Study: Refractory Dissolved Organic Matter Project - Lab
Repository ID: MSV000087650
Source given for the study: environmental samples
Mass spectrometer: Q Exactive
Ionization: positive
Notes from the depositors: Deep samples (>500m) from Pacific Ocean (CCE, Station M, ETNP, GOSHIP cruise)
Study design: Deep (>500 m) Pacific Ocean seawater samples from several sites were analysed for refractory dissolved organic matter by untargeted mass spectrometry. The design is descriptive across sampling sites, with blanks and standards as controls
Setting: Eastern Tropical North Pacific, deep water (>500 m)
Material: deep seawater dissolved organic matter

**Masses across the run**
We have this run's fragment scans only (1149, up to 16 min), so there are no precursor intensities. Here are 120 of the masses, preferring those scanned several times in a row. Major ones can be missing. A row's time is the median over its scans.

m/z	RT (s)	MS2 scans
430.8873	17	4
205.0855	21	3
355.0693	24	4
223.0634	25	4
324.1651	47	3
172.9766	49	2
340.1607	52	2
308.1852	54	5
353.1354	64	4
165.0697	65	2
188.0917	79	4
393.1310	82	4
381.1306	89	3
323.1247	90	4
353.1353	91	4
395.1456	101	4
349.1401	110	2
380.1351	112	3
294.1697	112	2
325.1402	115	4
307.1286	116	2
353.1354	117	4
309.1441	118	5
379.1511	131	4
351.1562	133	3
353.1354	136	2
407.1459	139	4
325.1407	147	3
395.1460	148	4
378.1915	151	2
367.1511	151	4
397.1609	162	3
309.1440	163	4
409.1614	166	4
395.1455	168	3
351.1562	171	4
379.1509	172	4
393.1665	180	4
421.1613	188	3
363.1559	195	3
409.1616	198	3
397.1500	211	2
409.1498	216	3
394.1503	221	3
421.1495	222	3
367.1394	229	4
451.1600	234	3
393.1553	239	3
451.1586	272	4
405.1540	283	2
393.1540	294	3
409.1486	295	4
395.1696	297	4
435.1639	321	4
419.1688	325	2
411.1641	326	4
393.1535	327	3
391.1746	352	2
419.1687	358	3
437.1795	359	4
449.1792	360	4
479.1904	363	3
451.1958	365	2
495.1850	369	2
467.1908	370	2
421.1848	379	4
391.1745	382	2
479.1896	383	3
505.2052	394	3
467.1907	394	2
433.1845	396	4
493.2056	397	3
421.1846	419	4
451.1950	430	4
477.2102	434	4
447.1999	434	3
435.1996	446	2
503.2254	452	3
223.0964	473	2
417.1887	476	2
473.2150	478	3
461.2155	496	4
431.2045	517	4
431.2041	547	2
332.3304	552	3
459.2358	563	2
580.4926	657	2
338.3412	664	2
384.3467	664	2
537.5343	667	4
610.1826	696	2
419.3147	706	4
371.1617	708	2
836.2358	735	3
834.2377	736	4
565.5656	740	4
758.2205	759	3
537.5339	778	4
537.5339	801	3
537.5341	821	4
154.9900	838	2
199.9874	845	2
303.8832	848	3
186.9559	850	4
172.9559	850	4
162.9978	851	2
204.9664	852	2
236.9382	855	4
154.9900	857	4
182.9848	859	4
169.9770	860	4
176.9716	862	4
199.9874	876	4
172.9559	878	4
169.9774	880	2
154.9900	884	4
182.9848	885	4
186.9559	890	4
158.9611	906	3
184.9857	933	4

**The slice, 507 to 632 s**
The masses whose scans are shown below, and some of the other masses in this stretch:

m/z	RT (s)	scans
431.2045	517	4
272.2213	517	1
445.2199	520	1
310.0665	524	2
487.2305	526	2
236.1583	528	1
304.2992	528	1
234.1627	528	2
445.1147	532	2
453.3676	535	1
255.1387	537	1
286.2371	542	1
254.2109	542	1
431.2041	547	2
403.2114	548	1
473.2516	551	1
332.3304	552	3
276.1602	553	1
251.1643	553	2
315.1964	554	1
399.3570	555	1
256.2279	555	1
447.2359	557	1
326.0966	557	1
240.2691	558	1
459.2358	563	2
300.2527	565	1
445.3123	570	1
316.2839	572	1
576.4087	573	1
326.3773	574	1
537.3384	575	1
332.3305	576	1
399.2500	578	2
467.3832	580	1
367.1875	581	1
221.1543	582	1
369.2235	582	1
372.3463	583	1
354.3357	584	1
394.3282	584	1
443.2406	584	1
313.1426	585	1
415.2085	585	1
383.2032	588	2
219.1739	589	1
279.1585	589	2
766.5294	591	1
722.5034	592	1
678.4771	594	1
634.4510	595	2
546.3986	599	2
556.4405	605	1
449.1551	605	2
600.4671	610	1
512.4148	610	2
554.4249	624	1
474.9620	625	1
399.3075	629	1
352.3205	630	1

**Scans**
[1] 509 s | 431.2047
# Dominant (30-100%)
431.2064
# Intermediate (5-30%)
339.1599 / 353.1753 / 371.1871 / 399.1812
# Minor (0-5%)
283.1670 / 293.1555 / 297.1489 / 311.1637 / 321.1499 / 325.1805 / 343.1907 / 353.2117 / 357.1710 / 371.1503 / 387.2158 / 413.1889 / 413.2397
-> Ion formula probably C24H31O7+. A better scan would help confirm this.

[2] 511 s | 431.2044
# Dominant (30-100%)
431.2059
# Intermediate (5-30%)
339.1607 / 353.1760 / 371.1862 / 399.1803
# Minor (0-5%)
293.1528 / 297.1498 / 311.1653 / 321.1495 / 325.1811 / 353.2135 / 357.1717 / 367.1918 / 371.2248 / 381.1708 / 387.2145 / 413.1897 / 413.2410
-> The ion is C24H31O7+. A better scan would help confirm this.

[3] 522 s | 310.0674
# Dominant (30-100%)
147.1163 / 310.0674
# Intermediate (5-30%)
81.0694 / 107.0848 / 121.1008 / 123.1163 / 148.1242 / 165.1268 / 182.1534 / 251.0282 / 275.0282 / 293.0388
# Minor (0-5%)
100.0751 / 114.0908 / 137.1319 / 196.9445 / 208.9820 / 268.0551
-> Mass differences fit C2H2O to 268.0551. Low-mass fragments fit 114.0908 C6H12NO+, 107.0848 C8H11+, 100.0751 C5H10NO+, 81.0694 C6H9+. No formula scored well. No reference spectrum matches.

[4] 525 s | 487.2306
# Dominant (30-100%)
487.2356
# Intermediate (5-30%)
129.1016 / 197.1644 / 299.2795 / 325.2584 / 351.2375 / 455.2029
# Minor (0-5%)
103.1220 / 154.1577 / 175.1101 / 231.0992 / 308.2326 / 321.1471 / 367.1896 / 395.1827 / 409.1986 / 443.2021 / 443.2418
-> Mass differences fit CH4O to 455.2029. Low-mass fragments fit 129.1016 C6H13N2O+, 103.1220 C5H15N2+. No formula scored well. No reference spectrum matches.

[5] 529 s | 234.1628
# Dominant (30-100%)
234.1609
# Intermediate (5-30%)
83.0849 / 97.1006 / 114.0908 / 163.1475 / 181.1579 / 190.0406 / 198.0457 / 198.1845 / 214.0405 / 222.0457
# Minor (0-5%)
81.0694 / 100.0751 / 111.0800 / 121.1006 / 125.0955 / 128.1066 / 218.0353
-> Ion formula probably C12H25ClNO+.

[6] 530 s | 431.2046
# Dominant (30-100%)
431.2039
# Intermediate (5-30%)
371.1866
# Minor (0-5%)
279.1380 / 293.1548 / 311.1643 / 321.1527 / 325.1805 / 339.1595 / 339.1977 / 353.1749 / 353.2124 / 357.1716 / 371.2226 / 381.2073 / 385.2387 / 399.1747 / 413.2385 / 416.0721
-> The ion is C24H31O7+. A better scan would help confirm this.

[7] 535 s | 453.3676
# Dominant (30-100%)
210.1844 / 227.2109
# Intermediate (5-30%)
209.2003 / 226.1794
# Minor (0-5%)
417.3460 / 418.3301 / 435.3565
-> Ion formula probably C26H49N2O4+.
Peaks:
- 435.3565 = C26H47N2O3+
- 418.3301 = C26H44NO3+
- 417.3460 = C26H45N2O2+
- 227.2109 = C13H27N2O+
- 226.1794 = C13H24NO2+
- 210.1844 = C13H24NO+
- 209.2003 = C13H25N2+

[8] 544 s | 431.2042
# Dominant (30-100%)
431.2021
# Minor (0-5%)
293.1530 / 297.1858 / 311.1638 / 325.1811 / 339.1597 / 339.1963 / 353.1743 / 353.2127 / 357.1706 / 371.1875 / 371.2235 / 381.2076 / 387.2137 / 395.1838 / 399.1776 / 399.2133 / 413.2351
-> Ion formula probably C22H32NaO7+. A better scan would help confirm this.

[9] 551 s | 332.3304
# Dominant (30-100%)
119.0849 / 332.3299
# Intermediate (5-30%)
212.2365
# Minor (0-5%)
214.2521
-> [M]+ of C23H42N; probably dodecyl-[(4-ethylphenyl)methyl]-dimethylazanium, CCCCCCCCCCCC[N+](C)(C)Cc1ccc(CC)cc1 or a near isomer. Likely class: Benzene and substituted derivatives.
Peaks:
- 332.3299 = C23H42N+ precursor
- 214.2521 = C14H32N+
- 212.2365 = C14H30N+
- 119.0849 = C9H11+

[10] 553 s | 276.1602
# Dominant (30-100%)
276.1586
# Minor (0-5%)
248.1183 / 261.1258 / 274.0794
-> Ion formula probably C16H22NO3+. A better scan would help confirm this.

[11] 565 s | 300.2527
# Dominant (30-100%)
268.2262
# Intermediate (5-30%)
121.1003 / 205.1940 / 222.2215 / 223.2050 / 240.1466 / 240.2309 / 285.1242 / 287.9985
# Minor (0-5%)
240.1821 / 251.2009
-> The ion is C17H34NO3+.
Ranked candidates for C17H33NO3 [M+H]+:
- 9-(octylamino)-9-oxononanoic acid, CCCCCCCCNC(=O)CCCCCCCC(=O)O: 0.11
- something else: 0.89
Peaks:
- 268.2262 = C16H30NO2+
- 240.2309 = C15H30NO+
- 223.2050 = C15H27O+
- 222.2215 = C15H28N+
- 205.1940 = C15H25+
- 121.1003 = C9H13+

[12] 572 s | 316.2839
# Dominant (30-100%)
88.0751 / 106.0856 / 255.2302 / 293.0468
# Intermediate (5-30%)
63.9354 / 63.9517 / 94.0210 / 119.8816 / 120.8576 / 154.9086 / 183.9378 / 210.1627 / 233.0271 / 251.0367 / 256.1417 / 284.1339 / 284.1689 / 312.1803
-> C18H38NO3+; most likely C18H37NO3 as [M+H]+. No structure assigned. Likely class: Fatty Acyls.
Ranked candidates for C18H37NO3 [M+H]+:
- N,N-bis(2-hydroxyethyl)tetradecanamide, CCCCCCCCCCCCCC(=O)N(CCO)CCO: 0.24
- something else: 0.76
Peaks:
- 255.2302 = C16H31O2+
- 106.0856 = C4H12NO2+
- 88.0751 = C4H10NO+

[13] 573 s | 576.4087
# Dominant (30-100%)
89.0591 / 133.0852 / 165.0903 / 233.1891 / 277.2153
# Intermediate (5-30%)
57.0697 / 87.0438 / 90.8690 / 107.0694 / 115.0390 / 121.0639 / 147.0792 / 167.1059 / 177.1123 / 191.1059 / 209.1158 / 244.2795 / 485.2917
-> The ion is C30H58NO9+.
Peaks:
- 277.2153 = C18H29O2+
- 233.1891 = C16H25O+
- 209.1158 = C12H17O3+
- 191.1059 = C12H15O2+
- 177.1123 = C8H17O4+
- 167.1059 = C10H15O2+
- 165.0903 = C10H13O2+
- 147.0792 = C10H11O+
- 133.0852 = C6H13O3+
- 121.0639 = C8H9O+
- 115.0390 = C5H7O3+
- 107.0694 = C4H11O3+
- 89.0591 = C4H9O2+
- 87.0438 = C4H7O2+
- 57.0697 = C4H9+

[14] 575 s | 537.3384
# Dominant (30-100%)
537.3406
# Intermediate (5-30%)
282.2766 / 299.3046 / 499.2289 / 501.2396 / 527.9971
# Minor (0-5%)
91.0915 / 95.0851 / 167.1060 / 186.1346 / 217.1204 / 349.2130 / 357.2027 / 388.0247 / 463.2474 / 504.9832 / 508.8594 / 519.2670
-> Ion formula probably C28H50NaO8+. Another ion of the same compound would help confirm this.

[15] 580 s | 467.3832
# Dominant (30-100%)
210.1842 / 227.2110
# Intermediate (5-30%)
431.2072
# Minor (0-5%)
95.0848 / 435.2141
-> The ion is C27H51N2O4+.
Peaks:
- 227.2110 = C13H27N2O+
- 210.1842 = C13H24NO+
- 95.0848 = C7H11+

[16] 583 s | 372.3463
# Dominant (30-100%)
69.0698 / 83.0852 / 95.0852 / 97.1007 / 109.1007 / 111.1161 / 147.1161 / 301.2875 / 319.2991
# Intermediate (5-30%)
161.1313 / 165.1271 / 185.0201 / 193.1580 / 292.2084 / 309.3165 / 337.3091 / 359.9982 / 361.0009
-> C22H46NO3+; most likely C22H42O3 as [M+NH4]+. No structure assigned.
Ranked candidates for C22H42O3 [M+NH4]+:
- 9-oxodocosanoic acid, CCCCCCCCCCCCCC(=O)CCCCCCCC(=O)O: 0.07
- 3-hexyl-4-[(2R)-2-hydroxytridecyl]oxetan-2-one, CCCCCCCCCCCC(O)CC1OC(=O)C1CCCCCC: 0.03
- something else: 0.90
Peaks:
- 337.3091 = C22H41O2+
- 319.2991 = C22H39O+
- 301.2875 = C22H37+
- 193.1580 = C13H21O+
- 165.1271 = C11H17O+
- 161.1313 = C12H17+
- 147.1161 = C11H15+
- 111.1161 = C8H15+
- 109.1007 = C8H13+
- 97.1007 = C7H13+
- 95.0852 = C7H11+
- 83.0852 = C6H11+
- 69.0698 = C5H9+

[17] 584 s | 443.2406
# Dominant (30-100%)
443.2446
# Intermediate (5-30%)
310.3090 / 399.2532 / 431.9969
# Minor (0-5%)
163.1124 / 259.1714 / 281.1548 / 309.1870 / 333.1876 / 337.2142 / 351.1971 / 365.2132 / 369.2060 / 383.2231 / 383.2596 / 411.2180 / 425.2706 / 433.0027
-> No formula scored well. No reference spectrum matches.

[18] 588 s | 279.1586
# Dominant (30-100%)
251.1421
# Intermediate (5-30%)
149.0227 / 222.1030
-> C16H23O4+; most likely C16H22O4 as [M+H]+. No structure assigned.

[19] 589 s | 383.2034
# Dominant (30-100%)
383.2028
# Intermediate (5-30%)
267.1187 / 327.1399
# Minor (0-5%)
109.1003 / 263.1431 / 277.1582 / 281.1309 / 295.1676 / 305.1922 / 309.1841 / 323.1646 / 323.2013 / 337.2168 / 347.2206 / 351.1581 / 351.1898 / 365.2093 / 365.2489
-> [M+Na]+ of C18H32O7; best candidate, uncertain: Tributyl citrate, CCCCOC(=O)CC(O)(CC(=O)OCCCC)C(=O)OCCCC. Likely class: Carboxylic acids and derivatives.
Ranked candidates for C18H32O7 [M+Na]+:
- Tributyl citrate, CCCCOC(=O)CC(O)(CC(=O)OCCCC)C(=O)OCCCC: 0.61
- tris(2-methylpropyl) 2-hydroxypropane-1,2,3-tricarboxylate, CC(C)COC(=O)CC(O)(CC(=O)OCC(C)C)C(=O)OCC(C)C: 0.04
- tributan-2-yl 2-hydroxypropane-1,2,3-tricarboxylate, CCC(C)OC(=O)CC(O)(CC(=O)OC(C)CC)C(=O)OC(C)CC: 0.03
- something else: 0.32
Peaks:
- 383.2028 = C18H32NaO7+ precursor
- 327.1399 = C14H24NaO7+
- 267.1187 = C12H20NaO5+
- 109.1003 = C8H13+

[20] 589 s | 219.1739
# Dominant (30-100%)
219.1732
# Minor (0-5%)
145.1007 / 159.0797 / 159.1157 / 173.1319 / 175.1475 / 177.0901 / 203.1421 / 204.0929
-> The ion is C15H23O+.
Peaks:
- 219.1732 = C15H23O+ precursor
- 203.1421 = C14H19O+
- 175.1475 = C13H19+
- 173.1319 = C13H17+
- 159.1157 = C12H15+
- 145.1007 = C11H13+

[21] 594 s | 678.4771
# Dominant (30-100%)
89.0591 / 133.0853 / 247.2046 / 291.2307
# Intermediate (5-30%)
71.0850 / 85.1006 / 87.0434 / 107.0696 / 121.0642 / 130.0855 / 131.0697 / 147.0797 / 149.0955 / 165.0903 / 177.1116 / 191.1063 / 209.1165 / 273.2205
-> The ion is C35H68NO11+. Likely class: Phenol ethers.
Peaks:
- 291.2307 = C19H31O2+
- 273.2205 = C19H29O+
- 247.2046 = C17H27O+
- 209.1165 = C12H17O3+
- 191.1063 = C12H15O2+
- 177.1116 = C8H17O4+
- 165.0903 = C10H13O2+
- 149.0955 = C10H13O+
- 147.0797 = C10H11O+
- 133.0853 = C6H13O3+
- 131.0697 = C6H11O3+
- 121.0642 = C8H9O+
- 107.0696 = C4H11O3+
- 89.0591 = C4H9O2+
- 87.0434 = C4H7O2+
- 85.1006 = C6H13+
- 71.0850 = C5H11+

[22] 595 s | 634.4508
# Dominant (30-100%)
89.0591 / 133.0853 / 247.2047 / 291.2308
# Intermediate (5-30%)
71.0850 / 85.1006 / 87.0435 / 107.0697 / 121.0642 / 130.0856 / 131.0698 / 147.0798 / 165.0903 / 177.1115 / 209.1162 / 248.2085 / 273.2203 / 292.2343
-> The ion is C33H64NO10+. Likely class: Phenol ethers.
Peaks:
- 291.2308 = C19H31O2+
- 273.2203 = C19H29O+
- 247.2047 = C17H27O+
- 209.1162 = C12H17O3+
- 177.1115 = C8H17O4+
- 165.0903 = C10H13O2+
- 147.0798 = C10H11O+
- 133.0853 = C6H13O3+
- 131.0698 = C6H11O3+
- 121.0642 = C8H9O+
- 107.0697 = C4H11O3+
- 89.0591 = C4H9O2+
- 87.0435 = C4H7O2+
- 85.1006 = C6H13+
- 71.0850 = C5H11+

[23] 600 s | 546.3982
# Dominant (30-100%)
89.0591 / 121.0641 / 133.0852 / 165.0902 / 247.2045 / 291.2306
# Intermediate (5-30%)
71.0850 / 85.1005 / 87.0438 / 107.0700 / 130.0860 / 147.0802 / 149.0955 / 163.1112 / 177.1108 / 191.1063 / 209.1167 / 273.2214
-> [M+NH4]+ of C29H52O8; a weak lead is CCCCCCCCCc1ccc(OCCOCCOCCOCCOCCOCCOCCO)cc1 or something close to it.
Ranked candidates for C29H52O8 [M+NH4]+:
- CCCCCCCCCc1ccc(OCCOCCOCCOCCOCCOCCOCCO)cc1: 0.22
- CCCCCCC(C)(C)c1ccc(OCCOCCOCCOCCOCCOCCOCCO)cc1: 0.18
- something else: 0.60
Peaks:
- 291.2306 = C19H31O2+
- 247.2045 = C17H27O+
- 209.1167 = C12H17O3+
- 191.1063 = C12H15O2+
- 165.0902 = C10H13O2+
- 163.1112 = C11H15O+
- 149.0955 = C10H13O+
- 147.0802 = C10H11O+
- 121.0641 = C8H9O+
- 107.0700 = C4H11O3+
- 87.0438 = C4H7O2+
- 85.1005 = C6H13+
- 71.0850 = C5H11+

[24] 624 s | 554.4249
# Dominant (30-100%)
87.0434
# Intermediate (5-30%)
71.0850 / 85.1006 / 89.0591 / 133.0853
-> C28H60NO9+; most likely C28H56O9 as [M+NH4]+. No structure assigned.
Peaks:
- 133.0853 = C6H13O3+
- 89.0591 = C4H9O2+
- 87.0434 = C4H7O2+
- 85.1006 = C6H13+
- 71.0850 = C5H11+

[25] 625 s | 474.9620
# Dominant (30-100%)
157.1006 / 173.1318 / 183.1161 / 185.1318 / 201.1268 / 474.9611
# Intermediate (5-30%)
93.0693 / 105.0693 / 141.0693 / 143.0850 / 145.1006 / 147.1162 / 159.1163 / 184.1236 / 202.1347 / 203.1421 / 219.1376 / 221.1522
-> Low-mass fragments fit 173.1318 C13H17+, 159.1163 C12H15+, 157.1006 C12H13+, 147.1162 C11H15+, 145.1006 C11H13+, 143.0850 C11H11+, 141.0693 C11H9+, 105.0693 C8H9+, 93.0693 C7H9+. No formula scored well. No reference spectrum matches.

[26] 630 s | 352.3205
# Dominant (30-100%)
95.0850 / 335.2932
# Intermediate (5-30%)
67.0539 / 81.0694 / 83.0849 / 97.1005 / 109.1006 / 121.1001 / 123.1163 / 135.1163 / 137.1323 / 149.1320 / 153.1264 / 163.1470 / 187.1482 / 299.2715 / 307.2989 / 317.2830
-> The ion is C22H42NO2+.
Peaks:
- 335.2932 = C22H39O2+
- 317.2830 = C22H37O+
- 307.2989 = C21H39O+
- 299.2715 = C22H35+
- 187.1482 = C14H19+
- 163.1470 = C12H19+
- 153.1264 = C10H17O+
- 149.1320 = C11H17+
- 137.1323 = C10H17+
- 135.1163 = C10H15+
- 123.1163 = C9H15+
- 121.1001 = C9H13+
- 109.1006 = C8H13+
- 97.1005 = C7H13+
- 95.0850 = C7H11+
- 83.0849 = C6H11+
- 81.0694 = C6H9+
- 67.0539 = C5H7+

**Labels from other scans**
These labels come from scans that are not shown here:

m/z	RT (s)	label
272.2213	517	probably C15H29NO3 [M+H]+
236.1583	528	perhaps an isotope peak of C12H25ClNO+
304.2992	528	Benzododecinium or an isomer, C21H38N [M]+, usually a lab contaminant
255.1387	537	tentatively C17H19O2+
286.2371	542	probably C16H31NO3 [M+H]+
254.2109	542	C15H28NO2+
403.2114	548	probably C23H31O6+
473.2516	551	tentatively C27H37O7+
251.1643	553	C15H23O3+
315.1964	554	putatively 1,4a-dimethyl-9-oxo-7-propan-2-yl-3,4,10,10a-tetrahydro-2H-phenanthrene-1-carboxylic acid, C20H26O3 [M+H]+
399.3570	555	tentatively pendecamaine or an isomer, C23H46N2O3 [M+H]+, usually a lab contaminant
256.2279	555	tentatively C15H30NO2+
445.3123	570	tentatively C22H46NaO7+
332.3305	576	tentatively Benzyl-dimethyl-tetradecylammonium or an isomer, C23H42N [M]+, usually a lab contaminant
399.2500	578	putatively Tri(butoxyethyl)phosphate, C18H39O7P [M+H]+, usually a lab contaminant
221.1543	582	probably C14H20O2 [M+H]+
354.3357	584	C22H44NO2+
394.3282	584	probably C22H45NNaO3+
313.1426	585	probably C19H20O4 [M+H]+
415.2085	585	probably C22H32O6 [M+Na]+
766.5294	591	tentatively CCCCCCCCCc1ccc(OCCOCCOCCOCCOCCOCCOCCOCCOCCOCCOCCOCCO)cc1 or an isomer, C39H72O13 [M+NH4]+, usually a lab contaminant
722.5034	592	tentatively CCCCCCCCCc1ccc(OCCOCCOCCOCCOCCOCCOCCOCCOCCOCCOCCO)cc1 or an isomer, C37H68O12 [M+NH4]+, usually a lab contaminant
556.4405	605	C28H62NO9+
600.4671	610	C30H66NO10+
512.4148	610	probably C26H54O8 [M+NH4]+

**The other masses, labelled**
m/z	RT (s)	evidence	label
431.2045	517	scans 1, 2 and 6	tentatively C24H31O7+
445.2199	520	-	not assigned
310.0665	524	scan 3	not assigned
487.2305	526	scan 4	not assigned
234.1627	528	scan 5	tentatively C12H25ClNO+
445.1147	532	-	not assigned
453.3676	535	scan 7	tentatively C26H49N2O4+
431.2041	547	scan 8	tentatively C22H32NaO7+
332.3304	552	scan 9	likely dodecyl-[(4-ethylphenyl)methyl]-dimethylazanium or an isomer, C23H42N [M]+, usually a lab contaminant
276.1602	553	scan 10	tentatively C16H22NO3+
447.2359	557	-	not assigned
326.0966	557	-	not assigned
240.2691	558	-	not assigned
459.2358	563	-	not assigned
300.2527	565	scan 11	C17H34NO3+
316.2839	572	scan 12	probably C18H37NO3 [M+H]+
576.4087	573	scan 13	C30H58NO9+
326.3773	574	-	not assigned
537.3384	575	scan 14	tentatively C28H50NaO8+
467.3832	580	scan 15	C27H51N2O4+
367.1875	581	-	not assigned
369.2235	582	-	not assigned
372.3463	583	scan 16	probably C22H42O3 [M+NH4]+
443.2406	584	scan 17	not assigned
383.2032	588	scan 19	tentatively Tributyl citrate, C18H32O7 [M+Na]+, usually a lab contaminant
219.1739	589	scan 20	C15H23O+
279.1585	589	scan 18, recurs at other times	probably C16H22O4 [M+H]+ (perhaps background, or a peak's tail)
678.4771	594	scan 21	C35H68NO11+, in a PEG-type series, so probably a contaminant
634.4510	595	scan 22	C33H64NO10+, in a PEG-type series, so probably a contaminant
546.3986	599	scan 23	tentatively CCCCCCCCCc1ccc(OCCOCCOCCOCCOCCOCCOCCO)cc1 or an isomer, C29H52O8 [M+NH4]+, usually a lab contaminant
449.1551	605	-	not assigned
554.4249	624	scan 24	probably C28H56O9 [M+NH4]+
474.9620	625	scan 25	not assigned
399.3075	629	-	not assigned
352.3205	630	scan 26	C22H42NO2+